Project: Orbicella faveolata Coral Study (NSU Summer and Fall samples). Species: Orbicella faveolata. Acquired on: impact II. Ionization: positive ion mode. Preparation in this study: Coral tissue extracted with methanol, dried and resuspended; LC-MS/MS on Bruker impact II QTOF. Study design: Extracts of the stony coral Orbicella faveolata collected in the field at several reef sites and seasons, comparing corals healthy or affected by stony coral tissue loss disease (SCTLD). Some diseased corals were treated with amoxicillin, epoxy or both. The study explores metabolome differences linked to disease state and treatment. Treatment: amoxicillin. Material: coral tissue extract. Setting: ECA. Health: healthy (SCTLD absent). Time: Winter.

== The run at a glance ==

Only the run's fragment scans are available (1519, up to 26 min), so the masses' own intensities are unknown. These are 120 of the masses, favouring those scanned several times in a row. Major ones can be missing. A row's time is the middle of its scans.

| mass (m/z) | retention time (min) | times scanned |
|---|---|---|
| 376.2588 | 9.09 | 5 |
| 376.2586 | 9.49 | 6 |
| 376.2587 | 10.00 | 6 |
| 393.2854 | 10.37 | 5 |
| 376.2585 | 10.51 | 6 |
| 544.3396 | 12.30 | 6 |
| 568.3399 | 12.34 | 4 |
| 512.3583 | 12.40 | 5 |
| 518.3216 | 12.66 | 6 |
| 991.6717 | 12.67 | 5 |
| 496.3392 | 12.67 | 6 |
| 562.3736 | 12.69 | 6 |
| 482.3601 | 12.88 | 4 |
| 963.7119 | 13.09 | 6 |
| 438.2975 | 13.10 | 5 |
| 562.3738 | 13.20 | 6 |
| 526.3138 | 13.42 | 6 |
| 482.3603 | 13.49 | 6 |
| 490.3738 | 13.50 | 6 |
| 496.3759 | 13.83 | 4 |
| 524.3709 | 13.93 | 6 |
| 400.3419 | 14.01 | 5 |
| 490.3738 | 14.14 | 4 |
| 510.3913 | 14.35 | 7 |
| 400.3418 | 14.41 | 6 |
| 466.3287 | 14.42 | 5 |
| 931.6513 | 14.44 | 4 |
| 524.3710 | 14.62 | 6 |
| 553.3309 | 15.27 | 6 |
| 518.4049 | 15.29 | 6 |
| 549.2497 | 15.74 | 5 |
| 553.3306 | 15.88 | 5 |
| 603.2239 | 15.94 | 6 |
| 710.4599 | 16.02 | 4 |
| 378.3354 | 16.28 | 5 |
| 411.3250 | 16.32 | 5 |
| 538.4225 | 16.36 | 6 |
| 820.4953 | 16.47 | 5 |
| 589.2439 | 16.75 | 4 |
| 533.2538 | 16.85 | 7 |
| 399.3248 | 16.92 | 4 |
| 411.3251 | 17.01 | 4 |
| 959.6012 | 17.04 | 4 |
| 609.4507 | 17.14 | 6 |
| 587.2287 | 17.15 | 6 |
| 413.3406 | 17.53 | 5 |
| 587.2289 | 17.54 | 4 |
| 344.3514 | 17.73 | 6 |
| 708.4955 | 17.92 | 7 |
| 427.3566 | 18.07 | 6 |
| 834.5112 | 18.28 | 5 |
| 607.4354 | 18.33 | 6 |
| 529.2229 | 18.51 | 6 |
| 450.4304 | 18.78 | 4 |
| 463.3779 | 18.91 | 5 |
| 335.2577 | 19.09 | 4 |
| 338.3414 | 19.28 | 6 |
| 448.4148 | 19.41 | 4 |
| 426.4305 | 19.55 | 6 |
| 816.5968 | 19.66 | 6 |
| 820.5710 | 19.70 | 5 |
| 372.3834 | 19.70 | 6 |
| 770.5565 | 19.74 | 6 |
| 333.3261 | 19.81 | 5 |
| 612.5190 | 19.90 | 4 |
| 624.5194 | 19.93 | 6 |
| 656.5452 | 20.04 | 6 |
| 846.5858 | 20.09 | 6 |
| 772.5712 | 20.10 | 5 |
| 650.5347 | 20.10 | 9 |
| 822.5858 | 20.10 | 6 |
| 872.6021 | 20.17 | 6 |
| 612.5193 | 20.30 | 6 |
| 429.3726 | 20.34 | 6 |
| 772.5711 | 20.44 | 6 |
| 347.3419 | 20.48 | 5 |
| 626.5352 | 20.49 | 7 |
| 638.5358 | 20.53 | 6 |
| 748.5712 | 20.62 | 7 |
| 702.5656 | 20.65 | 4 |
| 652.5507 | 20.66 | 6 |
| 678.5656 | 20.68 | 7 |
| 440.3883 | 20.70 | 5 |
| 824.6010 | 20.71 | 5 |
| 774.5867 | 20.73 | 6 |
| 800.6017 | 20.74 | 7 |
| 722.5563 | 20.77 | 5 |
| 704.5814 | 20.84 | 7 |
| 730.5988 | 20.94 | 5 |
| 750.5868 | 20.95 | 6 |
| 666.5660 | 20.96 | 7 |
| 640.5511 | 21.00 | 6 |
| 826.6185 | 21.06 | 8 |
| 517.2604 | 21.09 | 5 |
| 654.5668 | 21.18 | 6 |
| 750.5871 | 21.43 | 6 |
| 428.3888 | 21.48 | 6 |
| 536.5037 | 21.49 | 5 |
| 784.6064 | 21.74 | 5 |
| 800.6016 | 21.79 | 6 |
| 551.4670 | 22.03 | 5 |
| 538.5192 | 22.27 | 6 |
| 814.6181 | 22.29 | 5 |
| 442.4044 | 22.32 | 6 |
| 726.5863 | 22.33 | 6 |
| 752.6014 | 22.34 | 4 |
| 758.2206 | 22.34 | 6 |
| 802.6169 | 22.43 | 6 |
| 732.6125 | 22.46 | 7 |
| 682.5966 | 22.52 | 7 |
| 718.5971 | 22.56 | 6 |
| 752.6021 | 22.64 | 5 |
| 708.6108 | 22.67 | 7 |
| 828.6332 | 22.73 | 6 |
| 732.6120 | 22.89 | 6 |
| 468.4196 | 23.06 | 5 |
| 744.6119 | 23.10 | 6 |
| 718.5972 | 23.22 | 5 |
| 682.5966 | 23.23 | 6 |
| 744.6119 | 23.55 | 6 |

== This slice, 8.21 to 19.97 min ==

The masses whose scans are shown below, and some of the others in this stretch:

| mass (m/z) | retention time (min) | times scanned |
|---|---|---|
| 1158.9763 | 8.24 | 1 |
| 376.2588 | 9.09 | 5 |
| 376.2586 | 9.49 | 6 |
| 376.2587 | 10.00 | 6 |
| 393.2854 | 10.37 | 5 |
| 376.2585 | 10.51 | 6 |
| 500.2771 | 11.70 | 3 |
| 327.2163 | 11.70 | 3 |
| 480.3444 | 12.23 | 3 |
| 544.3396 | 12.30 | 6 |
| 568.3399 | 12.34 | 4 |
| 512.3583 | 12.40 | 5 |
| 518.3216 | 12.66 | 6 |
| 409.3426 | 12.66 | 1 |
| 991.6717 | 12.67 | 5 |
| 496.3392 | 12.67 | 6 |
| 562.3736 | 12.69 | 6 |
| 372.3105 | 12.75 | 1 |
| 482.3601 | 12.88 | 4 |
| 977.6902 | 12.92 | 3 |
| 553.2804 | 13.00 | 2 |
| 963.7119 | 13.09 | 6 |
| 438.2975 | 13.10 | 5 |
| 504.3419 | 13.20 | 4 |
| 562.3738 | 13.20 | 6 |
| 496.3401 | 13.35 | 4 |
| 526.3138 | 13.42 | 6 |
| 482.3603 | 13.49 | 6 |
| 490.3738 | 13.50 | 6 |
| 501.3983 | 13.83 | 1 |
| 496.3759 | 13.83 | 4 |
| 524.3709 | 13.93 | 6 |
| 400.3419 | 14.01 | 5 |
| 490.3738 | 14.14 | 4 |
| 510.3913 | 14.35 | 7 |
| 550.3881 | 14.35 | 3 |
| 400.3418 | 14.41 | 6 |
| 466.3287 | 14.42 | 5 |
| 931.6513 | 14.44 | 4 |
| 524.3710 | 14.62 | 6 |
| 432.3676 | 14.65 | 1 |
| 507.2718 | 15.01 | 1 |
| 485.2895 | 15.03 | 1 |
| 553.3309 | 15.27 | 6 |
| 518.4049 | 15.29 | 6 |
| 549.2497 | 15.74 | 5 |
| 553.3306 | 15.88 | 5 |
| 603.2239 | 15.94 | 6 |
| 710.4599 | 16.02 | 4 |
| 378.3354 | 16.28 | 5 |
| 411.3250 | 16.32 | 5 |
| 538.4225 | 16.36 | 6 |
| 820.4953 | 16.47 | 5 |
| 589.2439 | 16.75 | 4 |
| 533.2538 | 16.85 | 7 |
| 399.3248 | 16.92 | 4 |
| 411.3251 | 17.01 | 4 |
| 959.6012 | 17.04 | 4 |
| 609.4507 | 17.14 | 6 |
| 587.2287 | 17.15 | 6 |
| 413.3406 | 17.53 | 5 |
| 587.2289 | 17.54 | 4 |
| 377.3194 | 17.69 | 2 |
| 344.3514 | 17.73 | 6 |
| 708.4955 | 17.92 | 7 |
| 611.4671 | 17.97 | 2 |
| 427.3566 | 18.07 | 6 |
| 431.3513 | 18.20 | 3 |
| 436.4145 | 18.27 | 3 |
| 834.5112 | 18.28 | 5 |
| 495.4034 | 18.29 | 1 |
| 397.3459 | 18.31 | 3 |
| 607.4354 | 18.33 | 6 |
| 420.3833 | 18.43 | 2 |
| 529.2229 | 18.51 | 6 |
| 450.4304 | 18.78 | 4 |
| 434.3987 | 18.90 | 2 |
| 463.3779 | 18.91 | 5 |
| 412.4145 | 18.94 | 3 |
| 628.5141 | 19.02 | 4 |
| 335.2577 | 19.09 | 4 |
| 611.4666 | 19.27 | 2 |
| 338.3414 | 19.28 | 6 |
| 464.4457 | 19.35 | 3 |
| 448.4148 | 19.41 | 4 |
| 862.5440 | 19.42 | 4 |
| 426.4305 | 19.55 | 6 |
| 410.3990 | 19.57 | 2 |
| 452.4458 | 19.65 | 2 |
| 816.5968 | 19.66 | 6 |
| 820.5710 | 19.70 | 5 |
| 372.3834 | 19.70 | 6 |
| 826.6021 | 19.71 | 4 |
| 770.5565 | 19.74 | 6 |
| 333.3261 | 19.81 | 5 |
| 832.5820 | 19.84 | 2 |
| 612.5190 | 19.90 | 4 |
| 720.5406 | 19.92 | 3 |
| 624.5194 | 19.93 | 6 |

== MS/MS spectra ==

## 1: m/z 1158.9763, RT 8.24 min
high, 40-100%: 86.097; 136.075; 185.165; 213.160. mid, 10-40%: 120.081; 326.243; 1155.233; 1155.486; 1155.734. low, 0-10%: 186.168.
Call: Fragments with one fitting formula: 136.075 C8H10NO+, 120.081 C8H10N+, 86.097 C5H12N+. Commonly read as 136.075 (tyrosine immonium), 86.097 (leucine or isoleucine immonium), though other structures fit.

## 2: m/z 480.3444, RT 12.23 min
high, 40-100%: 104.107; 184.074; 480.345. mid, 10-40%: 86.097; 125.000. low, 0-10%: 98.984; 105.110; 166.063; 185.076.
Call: The ion is C24H51NO6P+. Class: Glycerophospholipids.
Assigned peaks: m/z 86.097 C5H12N+; m/z 104.107 C5H14NO+; m/z 125.000 C2H6O4P+; m/z 166.063 C5H13NO3P+; m/z 184.074 C5H15NO4P+; m/z 480.345 C24H51NO6P+ precursor

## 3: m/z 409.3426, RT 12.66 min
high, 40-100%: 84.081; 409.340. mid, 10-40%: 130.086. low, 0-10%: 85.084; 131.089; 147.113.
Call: Ion C24H45N2O3+, likely [M+H]+ of C24H44N2O3; structure open. Class: Carboxylic acids and derivatives.
Assigned peaks: m/z 84.081 C5H10N+; m/z 130.086 C6H12NO2+; m/z 147.113 C6H15N2O2+; m/z 409.340 C24H45N2O3+ precursor

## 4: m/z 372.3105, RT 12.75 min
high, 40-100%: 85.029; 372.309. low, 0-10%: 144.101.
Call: The ion is C21H42NO4+. Class: Fatty Acyls. This scan alone may not settle the call.
Assigned peaks: m/z 85.029 C4H5O2+; m/z 372.309 C21H42NO4+ precursor

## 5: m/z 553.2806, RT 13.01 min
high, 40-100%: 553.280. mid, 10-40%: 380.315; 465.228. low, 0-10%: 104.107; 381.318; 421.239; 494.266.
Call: Losses from the precursor: C5H8O4 to 421.239. Fragments with one fitting formula: 104.107 C5H14NO+.

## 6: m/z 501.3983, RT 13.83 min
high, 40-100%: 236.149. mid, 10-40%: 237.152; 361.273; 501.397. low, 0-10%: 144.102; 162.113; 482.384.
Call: Ion formula probably C28H54NO6+. The selected precursor is its M+1 isotope peak.

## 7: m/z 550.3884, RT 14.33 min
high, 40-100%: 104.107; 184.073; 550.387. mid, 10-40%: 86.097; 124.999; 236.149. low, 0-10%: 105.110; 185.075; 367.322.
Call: Fragments are those of a lysophosphatidylcholine. Mass fits LPC 20:1, C28H56NO7P, as [M+H]+. The chain is known only by its carbons and double bonds.
Assigned peaks: m/z 86.097 C5H12N+; m/z 104.107 C5H14NO+; m/z 124.999 C2H6O4P+; m/z 184.073 C5H15NO4P+; m/z 367.322 C23H43O3+; m/z 550.387 C28H57NO7P+ precursor

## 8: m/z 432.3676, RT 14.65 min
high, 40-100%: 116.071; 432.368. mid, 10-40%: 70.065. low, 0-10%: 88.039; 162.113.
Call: Ion formula probably C24H50NO5+.
Assigned peaks: m/z 70.065 C4H8N+; m/z 88.039 C3H6NO2+; m/z 116.071 C5H10NO2+; m/z 162.113 C7H16NO3+; m/z 432.368 C24H50NO5+ precursor

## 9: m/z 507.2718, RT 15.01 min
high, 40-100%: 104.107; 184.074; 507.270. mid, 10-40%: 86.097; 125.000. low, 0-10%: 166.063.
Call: Fragments with one fitting formula: 104.107 C5H14NO+, 86.097 C5H12N+. Commonly read as 104.107 (choline), though other structures fit.

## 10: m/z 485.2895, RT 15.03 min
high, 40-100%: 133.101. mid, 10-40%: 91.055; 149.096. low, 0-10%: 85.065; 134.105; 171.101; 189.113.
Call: Likely CCCc1ccc(C2OC(C(O)CO)C3OC(c4ccc(CCC)cc4)OC(CCC)C3O2)cc1 (C29H40O6, [M+H]+). Class: Benzene and substituted derivatives.
Assigned peaks: m/z 85.065 C5H9O+; m/z 91.055 C7H7+ benzyl/tropylium; m/z 133.101 C10H13+; m/z 149.096 C10H13O+; m/z 189.113 C9H17O4+
Possible structures for C29H40O6 [M+H]+ (probability): CCCc1ccc(C2OC(C(O)CO)C3OC(c4ccc(CCC)cc4)OC(CCC)C3O2)cc1: 0.74; not listed: 0.26

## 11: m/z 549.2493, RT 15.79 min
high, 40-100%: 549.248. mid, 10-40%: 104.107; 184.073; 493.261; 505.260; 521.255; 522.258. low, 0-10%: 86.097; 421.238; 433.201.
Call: Losses from the precursor: CO to 521.255, CO2 to 505.260. Fragments with one fitting formula: 104.107 C5H14NO+, 86.097 C5H12N+. Commonly read as 104.107 (choline), though other structures fit.

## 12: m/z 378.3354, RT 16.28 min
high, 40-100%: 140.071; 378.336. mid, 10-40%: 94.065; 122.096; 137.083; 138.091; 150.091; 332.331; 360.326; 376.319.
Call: Ion C24H44NO2+, likely [M+H]+ of C24H43NO2; structure open.
Assigned peaks: m/z 94.065 C6H8N+; m/z 122.096 C8H12N+; m/z 137.083 C8H11NO+•; m/z 138.091 C8H12NO+; m/z 140.071 C7H10NO2+; m/z 150.091 C9H12NO+; m/z 332.331 C23H42N+ loss of CH2O2; m/z 360.326 C24H42NO+ loss of H2O; m/z 378.336 C24H44NO2+ precursor

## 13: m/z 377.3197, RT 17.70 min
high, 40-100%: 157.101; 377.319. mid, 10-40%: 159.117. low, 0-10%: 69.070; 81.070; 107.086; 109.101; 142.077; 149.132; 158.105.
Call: The ion is C28H41+.
Assigned peaks: m/z 69.070 C5H9+; m/z 81.070 C6H9+; m/z 107.086 C8H11+; m/z 109.101 C8H13+; m/z 149.132 C11H17+; m/z 157.101 C12H13+; m/z 159.117 C12H15+; m/z 377.319 C28H41+ precursor

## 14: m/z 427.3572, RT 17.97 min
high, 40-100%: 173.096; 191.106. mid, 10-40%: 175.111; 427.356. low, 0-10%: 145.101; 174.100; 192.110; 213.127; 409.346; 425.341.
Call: Ion C29H47O2+, likely [M+H]+ of C29H46O2; structure open. Class: Steroids and steroid derivatives.
Assigned peaks: m/z 145.101 C11H13+; m/z 173.096 C12H13O+; m/z 175.111 C12H15O+; m/z 191.106 C12H15O2+; m/z 213.127 C15H17O+; m/z 409.346 C29H45O+ loss of H2O; m/z 427.356 C29H47O2+ precursor
Possible structures for C29H46O2 [M+H]+ (probability): CCC(CCC(C)C1CCC2C3=C(CCC21C)C1(C)CCC(O)CC1=CC3=O)C(C)C: 0.31; not listed: 0.69

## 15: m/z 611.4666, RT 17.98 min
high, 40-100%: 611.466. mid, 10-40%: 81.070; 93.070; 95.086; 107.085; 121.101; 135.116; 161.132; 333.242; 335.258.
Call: The ion is C39H63O5+.
Assigned peaks: m/z 81.070 C6H9+; m/z 93.070 C7H9+; m/z 95.086 C7H11+; m/z 107.085 C8H11+; m/z 121.101 C9H13+; m/z 135.116 C10H15+; m/z 161.132 C12H17+; m/z 333.242 C21H33O3+; m/z 335.258 C21H35O3+; m/z 611.466 C39H63O5+ precursor

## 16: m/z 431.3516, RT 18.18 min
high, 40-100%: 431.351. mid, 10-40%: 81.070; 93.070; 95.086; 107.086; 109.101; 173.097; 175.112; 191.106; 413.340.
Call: Ion C28H47O3+, likely [M+H]+ of C28H46O3; structure open. Class: Steroids and steroid derivatives.
Assigned peaks: m/z 81.070 C6H9+; m/z 93.070 C7H9+; m/z 95.086 C7H11+; m/z 107.086 C8H11+; m/z 109.101 C8H13+; m/z 173.097 C12H13O+; m/z 175.112 C12H15O+; m/z 191.106 C12H15O2+; m/z 431.351 C28H47O3+ precursor
Possible structures for C28H46O3 [M+H]+ (probability): CCC1(O)CCC2(C)C(=CC(=O)C3C2CCC2(C)C(C(C)CCC(C)(C)O)CCC32)C1: 0.08; CC(CO)CCCC(C)C1CCC2(C)C3C(=O)C=C4CC(O)CCC4(C)C3CCC12C: 0.05; CC(C)C(C)CCC(C)C1CCC2C1(C)CCC1C23C=CC2(CC(O)CCC12C)OO3: 0.03; not listed: 0.84

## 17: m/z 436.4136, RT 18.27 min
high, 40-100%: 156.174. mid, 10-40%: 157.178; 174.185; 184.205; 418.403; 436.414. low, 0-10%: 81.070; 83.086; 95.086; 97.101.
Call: The ion is C28H54NO2+.
Assigned peaks: m/z 83.086 C6H11+; m/z 95.086 C7H11+; m/z 97.101 C7H13+; m/z 156.174 C10H22N+; m/z 174.185 C10H24NO+; m/z 184.205 C12H26N+; m/z 418.403 C28H52NO+ loss of H2O; m/z 436.414 C28H54NO2+ precursor

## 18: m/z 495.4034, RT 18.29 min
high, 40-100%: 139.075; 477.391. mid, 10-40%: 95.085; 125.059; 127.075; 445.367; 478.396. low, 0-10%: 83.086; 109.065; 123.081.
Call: Ion C30H55O5+, likely [M+H]+ of C30H54O5; structure open.
Assigned peaks: m/z 83.086 C6H11+; m/z 95.085 C7H11+; m/z 109.065 C7H9O+; m/z 123.081 C8H11O+; m/z 125.059 C7H9O2+; m/z 127.075 C7H11O2+; m/z 139.075 C8H11O2+; m/z 445.367 C29H49O3+

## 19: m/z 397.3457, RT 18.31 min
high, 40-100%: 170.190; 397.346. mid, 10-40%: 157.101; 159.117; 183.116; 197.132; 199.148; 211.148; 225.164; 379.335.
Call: The ion is C28H45O+. Class: Steroids and steroid derivatives.
Assigned peaks: m/z 157.101 C12H13+; m/z 159.117 C12H15+; m/z 183.116 C14H15+; m/z 197.132 C15H17+; m/z 199.148 C15H19+; m/z 211.148 C16H19+; m/z 225.164 C17H21+; m/z 379.335 C28H43+ loss of H2O; m/z 397.346 C28H45O+ precursor

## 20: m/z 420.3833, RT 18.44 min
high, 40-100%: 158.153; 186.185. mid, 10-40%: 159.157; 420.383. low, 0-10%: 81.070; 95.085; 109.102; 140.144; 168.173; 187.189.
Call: Ion formula probably C27H50NO2+.
Assigned peaks: m/z 81.070 C6H9+; m/z 95.085 C7H11+; m/z 109.102 C8H13+; m/z 140.144 C9H18N+; m/z 158.153 C9H20NO+; m/z 186.185 C11H24NO+; m/z 420.383 C27H50NO2+ precursor

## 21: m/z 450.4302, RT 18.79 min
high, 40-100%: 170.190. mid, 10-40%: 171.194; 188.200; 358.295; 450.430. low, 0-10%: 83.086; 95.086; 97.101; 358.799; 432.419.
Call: Ion formula probably C29H56NO2+.
Assigned peaks: m/z 83.086 C6H11+; m/z 95.086 C7H11+; m/z 97.101 C7H13+; m/z 170.190 C11H24N+; m/z 188.200 C11H26NO+; m/z 432.419 C29H54NO+ loss of H2O; m/z 450.430 C29H56NO2+ precursor

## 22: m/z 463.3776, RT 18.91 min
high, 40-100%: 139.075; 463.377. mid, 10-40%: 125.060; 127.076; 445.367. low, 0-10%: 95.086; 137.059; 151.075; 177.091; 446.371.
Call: The ion is C29H51O4+.
Assigned peaks: m/z 95.086 C7H11+; m/z 125.060 C7H9O2+; m/z 127.076 C7H11O2+; m/z 137.059 C8H9O2+; m/z 139.075 C8H11O2+; m/z 151.075 C9H11O2+; m/z 177.091 C11H13O2+; m/z 445.367 C29H49O3+ loss of H2O; m/z 463.377 C29H51O4+ precursor

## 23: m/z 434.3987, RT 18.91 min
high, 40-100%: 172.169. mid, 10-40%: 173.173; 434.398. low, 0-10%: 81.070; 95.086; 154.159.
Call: Ion formula probably C28H52NO2+.
Assigned peaks: m/z 81.070 C6H9+; m/z 95.086 C7H11+; m/z 154.159 C10H20N+; m/z 172.169 C10H22NO+; m/z 434.398 C28H52NO2+ precursor

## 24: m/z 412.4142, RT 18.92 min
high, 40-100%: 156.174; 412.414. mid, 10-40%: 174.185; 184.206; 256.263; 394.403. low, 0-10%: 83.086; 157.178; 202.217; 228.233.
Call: Ion C26H54NO2+, likely [M+H]+ of C26H53NO2; structure open.
Assigned peaks: m/z 83.086 C6H11+; m/z 156.174 C10H22N+; m/z 174.185 C10H24NO+; m/z 184.206 C12H26N+; m/z 202.217 C12H28NO+; m/z 228.233 C14H30NO+; m/z 256.263 C16H34NO+; m/z 394.403 C26H52NO+ loss of H2O; m/z 412.414 C26H54NO2+ precursor

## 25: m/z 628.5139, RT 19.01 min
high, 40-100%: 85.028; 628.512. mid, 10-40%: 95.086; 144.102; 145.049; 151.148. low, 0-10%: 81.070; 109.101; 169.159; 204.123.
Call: Formula only (level 4): ion C36H70NO7+; adduct uncertain.
Assigned peaks: m/z 81.070 C6H9+; m/z 85.028 C4H5O2+; m/z 95.086 C7H11+; m/z 109.101 C8H13+; m/z 144.102 C7H14NO2+; m/z 145.049 C6H9O4+; m/z 151.148 C11H19+; m/z 169.159 C11H21O+; m/z 204.123 C9H18NO4+; m/z 628.512 C36H70NO7+ precursor

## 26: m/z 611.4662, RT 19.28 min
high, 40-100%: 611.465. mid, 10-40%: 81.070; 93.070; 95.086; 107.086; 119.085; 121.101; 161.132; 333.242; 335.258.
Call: The ion is C39H63O5+.
Assigned peaks: m/z 81.070 C6H9+; m/z 93.070 C7H9+; m/z 95.086 C7H11+; m/z 107.086 C8H11+; m/z 119.085 C9H11+; m/z 121.101 C9H13+; m/z 161.132 C12H17+; m/z 333.242 C21H33O3+; m/z 335.258 C21H35O3+; m/z 611.465 C39H63O5+ precursor

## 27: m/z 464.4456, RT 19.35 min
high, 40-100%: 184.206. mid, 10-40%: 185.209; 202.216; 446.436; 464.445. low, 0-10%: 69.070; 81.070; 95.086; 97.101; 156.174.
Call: Ion formula probably C30H58NO2+.
Assigned peaks: m/z 184.206 C12H26N+; m/z 202.216 C12H28NO+; m/z 446.436 C30H56NO+ loss of H2O; m/z 464.445 C30H58NO2+ precursor

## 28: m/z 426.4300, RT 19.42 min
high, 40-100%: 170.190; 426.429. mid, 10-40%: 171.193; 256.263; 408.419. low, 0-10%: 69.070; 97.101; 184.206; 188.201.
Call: Ion C27H56NO2+, likely [M+H]+ of C27H55NO2; structure open.
Assigned peaks: m/z 97.101 C7H13+; m/z 170.190 C11H24N+; m/z 184.206 C12H26N+; m/z 188.201 C11H26NO+; m/z 256.263 C16H34NO+; m/z 408.419 C27H54NO+ loss of H2O; m/z 426.429 C27H56NO2+ precursor

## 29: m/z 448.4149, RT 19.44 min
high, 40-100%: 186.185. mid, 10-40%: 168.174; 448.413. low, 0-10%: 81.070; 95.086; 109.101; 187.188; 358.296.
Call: Candidate ion formulas, none certain: C29H54NO2+ 0.78. If right, neutral C29H53NO2, [M+H]+. Assuming C29H54NO2+: fragment formulas: 186.185 C11H24NO+, 168.174 C11H22N+, 109.101 C8H13+, 95.086 C7H11+, 81.070 C6H9+.

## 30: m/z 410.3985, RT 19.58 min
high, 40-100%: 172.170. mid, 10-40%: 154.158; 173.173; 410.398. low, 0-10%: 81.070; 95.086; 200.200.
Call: Fragments with one fitting formula: 172.170 C10H22NO+, 95.086 C7H11+, 81.070 C6H9+. Candidate ion formulas, none certain: C26H52NO2+ 0.48.

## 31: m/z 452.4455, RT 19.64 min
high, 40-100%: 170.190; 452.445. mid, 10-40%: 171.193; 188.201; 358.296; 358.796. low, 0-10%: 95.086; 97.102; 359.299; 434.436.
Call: Ion C29H58NO2+, likely [M+H]+ of C29H57NO2; structure open.
Assigned peaks: m/z 95.086 C7H11+; m/z 97.102 C7H13+; m/z 170.190 C11H24N+; m/z 188.201 C11H26NO+; m/z 434.436 C29H56NO+ loss of H2O; m/z 452.445 C29H58NO2+ precursor

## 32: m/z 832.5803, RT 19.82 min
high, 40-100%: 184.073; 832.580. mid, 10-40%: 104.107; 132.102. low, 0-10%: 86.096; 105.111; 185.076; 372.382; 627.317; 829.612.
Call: [M+H]+ of PC 40:7, C48H82NO8P (rule-based lipid annotation).
Assigned peaks: m/z 86.096 C5H12N+; m/z 104.107 C5H14NO+; m/z 132.102 C6H14NO2+; m/z 184.073 C5H15NO4P+; m/z 832.580 C48H83NO8P+ precursor

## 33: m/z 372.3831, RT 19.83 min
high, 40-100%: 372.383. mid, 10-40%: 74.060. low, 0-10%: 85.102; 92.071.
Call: Ion C23H50NO2+, likely [M+H]+ of C23H49NO2; structure open.
Assigned peaks: m/z 74.060 C3H8NO+; m/z 85.102 C6H13+; m/z 92.071 C3H10NO2+; m/z 372.383 C23H50NO2+ precursor

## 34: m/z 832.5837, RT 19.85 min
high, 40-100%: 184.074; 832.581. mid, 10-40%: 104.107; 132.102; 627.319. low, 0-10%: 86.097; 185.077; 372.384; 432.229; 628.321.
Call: Level 3: PC 40:7 | C48H82NO8P | [M+H]+. Only the total of carbons and double bonds is known.
Assigned peaks: m/z 86.097 C5H12N+; m/z 104.107 C5H14NO+; m/z 132.102 C6H14NO2+; m/z 184.074 C5H15NO4P+; m/z 372.384 C23H50NO2+; m/z 432.229 C24H35NO4P+; m/z 832.581 C48H83NO8P+ precursor

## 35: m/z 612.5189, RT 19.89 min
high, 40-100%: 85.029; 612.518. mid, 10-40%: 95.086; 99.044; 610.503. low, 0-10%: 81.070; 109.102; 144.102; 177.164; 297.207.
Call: Precursor ion composition C36H70NO6+; no structure assigned.
Assigned peaks: m/z 81.070 C6H9+; m/z 85.029 C4H5O2+; m/z 95.086 C7H11+; m/z 99.044 C5H7O2+; m/z 109.102 C8H13+; m/z 177.164 C13H21+; m/z 297.207 C17H29O4+; m/z 612.518 C36H70NO6+ precursor

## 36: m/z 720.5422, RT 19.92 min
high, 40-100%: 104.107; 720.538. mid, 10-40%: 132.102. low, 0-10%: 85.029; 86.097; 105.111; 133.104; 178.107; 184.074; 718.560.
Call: Ion C42H74NO8+, likely [M+H]+ of C42H73NO8; structure open. Class: Glycerolipids.
Assigned peaks: m/z 86.097 C5H12N+; m/z 104.107 C5H14NO+; m/z 132.102 C6H14NO2+; m/z 178.107 C7H16NO4+; m/z 720.538 C42H74NO8+ precursor

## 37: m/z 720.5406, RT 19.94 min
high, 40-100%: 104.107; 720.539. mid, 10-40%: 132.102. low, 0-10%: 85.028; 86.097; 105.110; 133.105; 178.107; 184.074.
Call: Ion C42H74NO8+, likely [M+H]+ of C42H73NO8; structure open. Class: Glycerolipids.
Assigned peaks: m/z 104.107 C5H14NO+; m/z 132.102 C6H14NO2+; m/z 178.107 C7H16NO4+; m/z 720.539 C42H74NO8+ precursor

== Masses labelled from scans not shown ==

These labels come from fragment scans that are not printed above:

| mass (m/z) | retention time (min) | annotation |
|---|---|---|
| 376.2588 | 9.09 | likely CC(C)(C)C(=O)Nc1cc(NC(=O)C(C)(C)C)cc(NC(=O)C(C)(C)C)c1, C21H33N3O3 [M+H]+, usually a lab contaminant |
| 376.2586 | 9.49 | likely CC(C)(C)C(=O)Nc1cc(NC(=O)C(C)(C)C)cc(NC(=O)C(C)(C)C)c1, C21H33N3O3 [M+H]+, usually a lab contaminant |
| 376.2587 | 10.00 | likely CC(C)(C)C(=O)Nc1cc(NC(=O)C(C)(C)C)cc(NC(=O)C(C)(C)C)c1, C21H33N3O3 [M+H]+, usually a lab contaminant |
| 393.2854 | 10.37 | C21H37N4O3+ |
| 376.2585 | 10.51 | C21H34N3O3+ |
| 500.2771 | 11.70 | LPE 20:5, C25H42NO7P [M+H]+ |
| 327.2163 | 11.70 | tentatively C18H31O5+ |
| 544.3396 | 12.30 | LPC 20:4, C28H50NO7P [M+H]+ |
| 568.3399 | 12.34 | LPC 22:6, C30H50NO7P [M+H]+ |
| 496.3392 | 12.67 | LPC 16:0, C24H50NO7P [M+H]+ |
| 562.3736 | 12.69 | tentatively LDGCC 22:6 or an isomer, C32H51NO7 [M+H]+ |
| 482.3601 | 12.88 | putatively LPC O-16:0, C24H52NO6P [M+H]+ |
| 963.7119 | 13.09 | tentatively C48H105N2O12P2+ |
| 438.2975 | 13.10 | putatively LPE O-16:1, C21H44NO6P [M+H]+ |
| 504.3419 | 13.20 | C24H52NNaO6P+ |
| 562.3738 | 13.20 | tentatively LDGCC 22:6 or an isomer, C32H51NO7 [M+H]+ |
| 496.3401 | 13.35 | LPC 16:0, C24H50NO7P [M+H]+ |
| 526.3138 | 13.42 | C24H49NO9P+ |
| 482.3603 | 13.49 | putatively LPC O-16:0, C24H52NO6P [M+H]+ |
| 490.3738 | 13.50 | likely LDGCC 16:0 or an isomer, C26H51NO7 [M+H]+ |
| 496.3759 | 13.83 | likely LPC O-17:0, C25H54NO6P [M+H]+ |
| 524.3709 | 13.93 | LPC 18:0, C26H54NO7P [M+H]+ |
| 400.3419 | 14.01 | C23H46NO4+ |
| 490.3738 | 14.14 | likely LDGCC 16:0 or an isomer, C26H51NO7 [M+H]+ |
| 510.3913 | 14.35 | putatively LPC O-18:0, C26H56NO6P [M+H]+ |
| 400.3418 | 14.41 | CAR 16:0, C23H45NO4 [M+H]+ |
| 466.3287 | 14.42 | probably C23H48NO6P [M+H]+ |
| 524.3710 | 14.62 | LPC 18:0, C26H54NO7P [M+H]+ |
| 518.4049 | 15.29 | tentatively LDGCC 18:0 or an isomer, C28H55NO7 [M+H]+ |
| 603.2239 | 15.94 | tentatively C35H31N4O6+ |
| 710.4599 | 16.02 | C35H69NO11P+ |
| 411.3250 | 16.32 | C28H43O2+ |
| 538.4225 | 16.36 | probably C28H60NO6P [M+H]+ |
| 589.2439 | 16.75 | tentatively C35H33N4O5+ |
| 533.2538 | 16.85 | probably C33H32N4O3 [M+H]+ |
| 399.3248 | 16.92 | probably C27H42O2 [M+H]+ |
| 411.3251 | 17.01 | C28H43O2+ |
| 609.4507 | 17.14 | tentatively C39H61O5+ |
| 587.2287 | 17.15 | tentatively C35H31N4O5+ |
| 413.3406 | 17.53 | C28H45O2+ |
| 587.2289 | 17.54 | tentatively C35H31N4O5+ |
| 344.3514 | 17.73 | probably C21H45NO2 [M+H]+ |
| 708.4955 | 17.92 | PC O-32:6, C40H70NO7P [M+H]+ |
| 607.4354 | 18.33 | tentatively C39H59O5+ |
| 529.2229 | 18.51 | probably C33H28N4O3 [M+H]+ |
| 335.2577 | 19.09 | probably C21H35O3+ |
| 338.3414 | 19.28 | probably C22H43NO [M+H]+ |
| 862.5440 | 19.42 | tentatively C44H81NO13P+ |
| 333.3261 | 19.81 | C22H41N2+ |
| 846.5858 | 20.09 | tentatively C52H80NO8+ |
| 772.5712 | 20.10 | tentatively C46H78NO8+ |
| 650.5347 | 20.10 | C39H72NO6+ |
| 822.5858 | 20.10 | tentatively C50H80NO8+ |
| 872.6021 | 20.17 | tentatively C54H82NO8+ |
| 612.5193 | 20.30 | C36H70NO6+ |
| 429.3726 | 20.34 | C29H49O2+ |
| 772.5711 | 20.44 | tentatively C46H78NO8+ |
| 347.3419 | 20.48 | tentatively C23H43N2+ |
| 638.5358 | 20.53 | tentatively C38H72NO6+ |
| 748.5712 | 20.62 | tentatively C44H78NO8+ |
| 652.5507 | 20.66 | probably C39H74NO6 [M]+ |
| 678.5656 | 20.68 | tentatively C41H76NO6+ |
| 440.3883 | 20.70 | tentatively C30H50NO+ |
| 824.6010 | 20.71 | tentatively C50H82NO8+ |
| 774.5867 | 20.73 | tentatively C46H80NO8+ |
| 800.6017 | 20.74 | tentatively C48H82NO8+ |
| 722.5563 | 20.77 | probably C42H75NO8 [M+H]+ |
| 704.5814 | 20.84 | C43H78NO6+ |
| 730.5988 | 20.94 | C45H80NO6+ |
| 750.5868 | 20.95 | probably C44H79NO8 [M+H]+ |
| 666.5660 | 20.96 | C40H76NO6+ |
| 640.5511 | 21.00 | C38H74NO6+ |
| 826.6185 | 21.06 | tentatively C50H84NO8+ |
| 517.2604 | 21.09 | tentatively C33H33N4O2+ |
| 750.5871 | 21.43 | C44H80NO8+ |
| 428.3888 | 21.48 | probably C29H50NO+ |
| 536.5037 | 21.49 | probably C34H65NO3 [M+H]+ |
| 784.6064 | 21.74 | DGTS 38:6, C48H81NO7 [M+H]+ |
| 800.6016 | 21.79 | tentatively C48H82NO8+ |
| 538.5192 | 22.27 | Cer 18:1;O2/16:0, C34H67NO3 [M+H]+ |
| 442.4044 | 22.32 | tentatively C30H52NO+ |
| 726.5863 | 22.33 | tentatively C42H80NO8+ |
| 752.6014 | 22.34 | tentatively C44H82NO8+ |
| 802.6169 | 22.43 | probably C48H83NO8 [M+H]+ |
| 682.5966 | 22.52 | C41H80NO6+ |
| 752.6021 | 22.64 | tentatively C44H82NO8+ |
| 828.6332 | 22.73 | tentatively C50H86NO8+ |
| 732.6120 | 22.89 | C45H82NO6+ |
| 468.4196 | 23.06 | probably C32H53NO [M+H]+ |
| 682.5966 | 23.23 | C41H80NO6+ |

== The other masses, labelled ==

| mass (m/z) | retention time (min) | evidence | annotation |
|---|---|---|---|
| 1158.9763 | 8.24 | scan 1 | no label |
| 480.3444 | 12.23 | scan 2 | C24H51NO6P+ |
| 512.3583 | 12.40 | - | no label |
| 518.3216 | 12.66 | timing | probably [M+Na]+ of the molecule that gives 496.3392 (LPC 16:0) |
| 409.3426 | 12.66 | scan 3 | probably C24H44N2O3 [M+H]+ |
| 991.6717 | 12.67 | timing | probably [2M+H]+ of the molecule that gives 496.3392 (LPC 16:0) |
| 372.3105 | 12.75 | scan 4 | probably C21H42NO4+ |
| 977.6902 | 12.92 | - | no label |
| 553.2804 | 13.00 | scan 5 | no label |
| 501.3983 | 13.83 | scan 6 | perhaps an isotope peak of C28H54NO6+ |
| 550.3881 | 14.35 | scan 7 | LPC 20:1, C28H56NO7P [M+H]+ |
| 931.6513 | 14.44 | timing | probably [2M+H]+ of the molecule that gives 466.3287 (C23H48NO6P) |
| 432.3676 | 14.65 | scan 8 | tentatively C24H50NO5+ |
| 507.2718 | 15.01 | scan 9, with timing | probably [M+Na]+ of the molecule that gives 485.2895 (C29H40O6) |
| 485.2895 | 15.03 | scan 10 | likely CCCc1ccc(C2OC(C(O)CO)C3OC(c4ccc(CCC)cc4)OC(CCC)C3O2)cc1, C29H40O6 [M+H]+ |
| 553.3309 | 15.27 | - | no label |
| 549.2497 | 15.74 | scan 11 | no label |
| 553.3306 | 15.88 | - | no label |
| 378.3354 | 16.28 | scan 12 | probably C24H43NO2 [M+H]+ |
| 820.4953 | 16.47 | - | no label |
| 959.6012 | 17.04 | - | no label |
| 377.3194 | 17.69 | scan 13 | C28H41+ |
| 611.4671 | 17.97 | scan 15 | C39H63O5+ |
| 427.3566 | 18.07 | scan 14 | probably C29H46O2 [M+H]+ |
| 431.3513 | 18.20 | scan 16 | probably C28H46O3 [M+H]+ |
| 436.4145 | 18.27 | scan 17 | C28H54NO2+ |
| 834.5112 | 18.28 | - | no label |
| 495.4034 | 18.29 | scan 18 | probably C30H54O5 [M+H]+ |
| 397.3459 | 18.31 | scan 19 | C28H45O+ |
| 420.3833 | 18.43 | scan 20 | tentatively C27H50NO2+ |
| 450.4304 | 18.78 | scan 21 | tentatively C29H56NO2+ |
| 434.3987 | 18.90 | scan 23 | tentatively C28H52NO2+ |
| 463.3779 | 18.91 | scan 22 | C29H51O4+ |
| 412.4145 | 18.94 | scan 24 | probably C26H53NO2 [M+H]+ |
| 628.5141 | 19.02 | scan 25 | C36H70NO7+ |
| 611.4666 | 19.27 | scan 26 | C39H63O5+ |
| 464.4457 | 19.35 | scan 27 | tentatively C30H58NO2+ |
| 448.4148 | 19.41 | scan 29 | no label |
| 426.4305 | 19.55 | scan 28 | probably C27H55NO2 [M+H]+ |
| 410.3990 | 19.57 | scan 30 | no label |
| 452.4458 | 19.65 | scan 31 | probably C29H57NO2 [M+H]+ |
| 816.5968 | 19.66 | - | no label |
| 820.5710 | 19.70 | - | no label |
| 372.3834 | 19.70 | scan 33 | probably C23H49NO2 [M+H]+ |
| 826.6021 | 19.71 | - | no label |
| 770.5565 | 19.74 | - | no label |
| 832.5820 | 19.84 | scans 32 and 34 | PC 40:7, C48H82NO8P [M+H]+ |
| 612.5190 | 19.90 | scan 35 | C36H70NO6+ |
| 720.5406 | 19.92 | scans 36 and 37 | probably C42H73NO8 [M+H]+ |
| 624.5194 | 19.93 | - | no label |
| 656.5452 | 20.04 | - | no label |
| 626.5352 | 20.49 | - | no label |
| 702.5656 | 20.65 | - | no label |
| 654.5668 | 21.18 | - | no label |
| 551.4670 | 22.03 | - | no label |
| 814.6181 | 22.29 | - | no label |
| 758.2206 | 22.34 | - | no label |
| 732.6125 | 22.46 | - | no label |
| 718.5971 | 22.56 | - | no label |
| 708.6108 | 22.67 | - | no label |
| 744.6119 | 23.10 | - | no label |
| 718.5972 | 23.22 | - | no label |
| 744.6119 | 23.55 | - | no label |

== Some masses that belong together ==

- At 12.67 min, 3 masses probably come from one molecule, LPC 16:0 (C24H50NO7P): 496.3392 [M+H]+, 518.3216 [M+Na]+ and 991.6717 [2M+H]+.
- At 14.42 min, 2 masses probably come from one molecule, C23H48NO6P: 466.3287 [M+H]+ and 931.6513 [2M+H]+.
- At 15.03 min, 2 masses probably come from one molecule, likely CCCc1ccc(C2OC(C(O)CO)C3OC(c4ccc(CCC)cc4)OC(CCC)C3O2)cc1 (C29H40O6): 485.2895 [M+H]+ and 507.2718 [M+Na]+.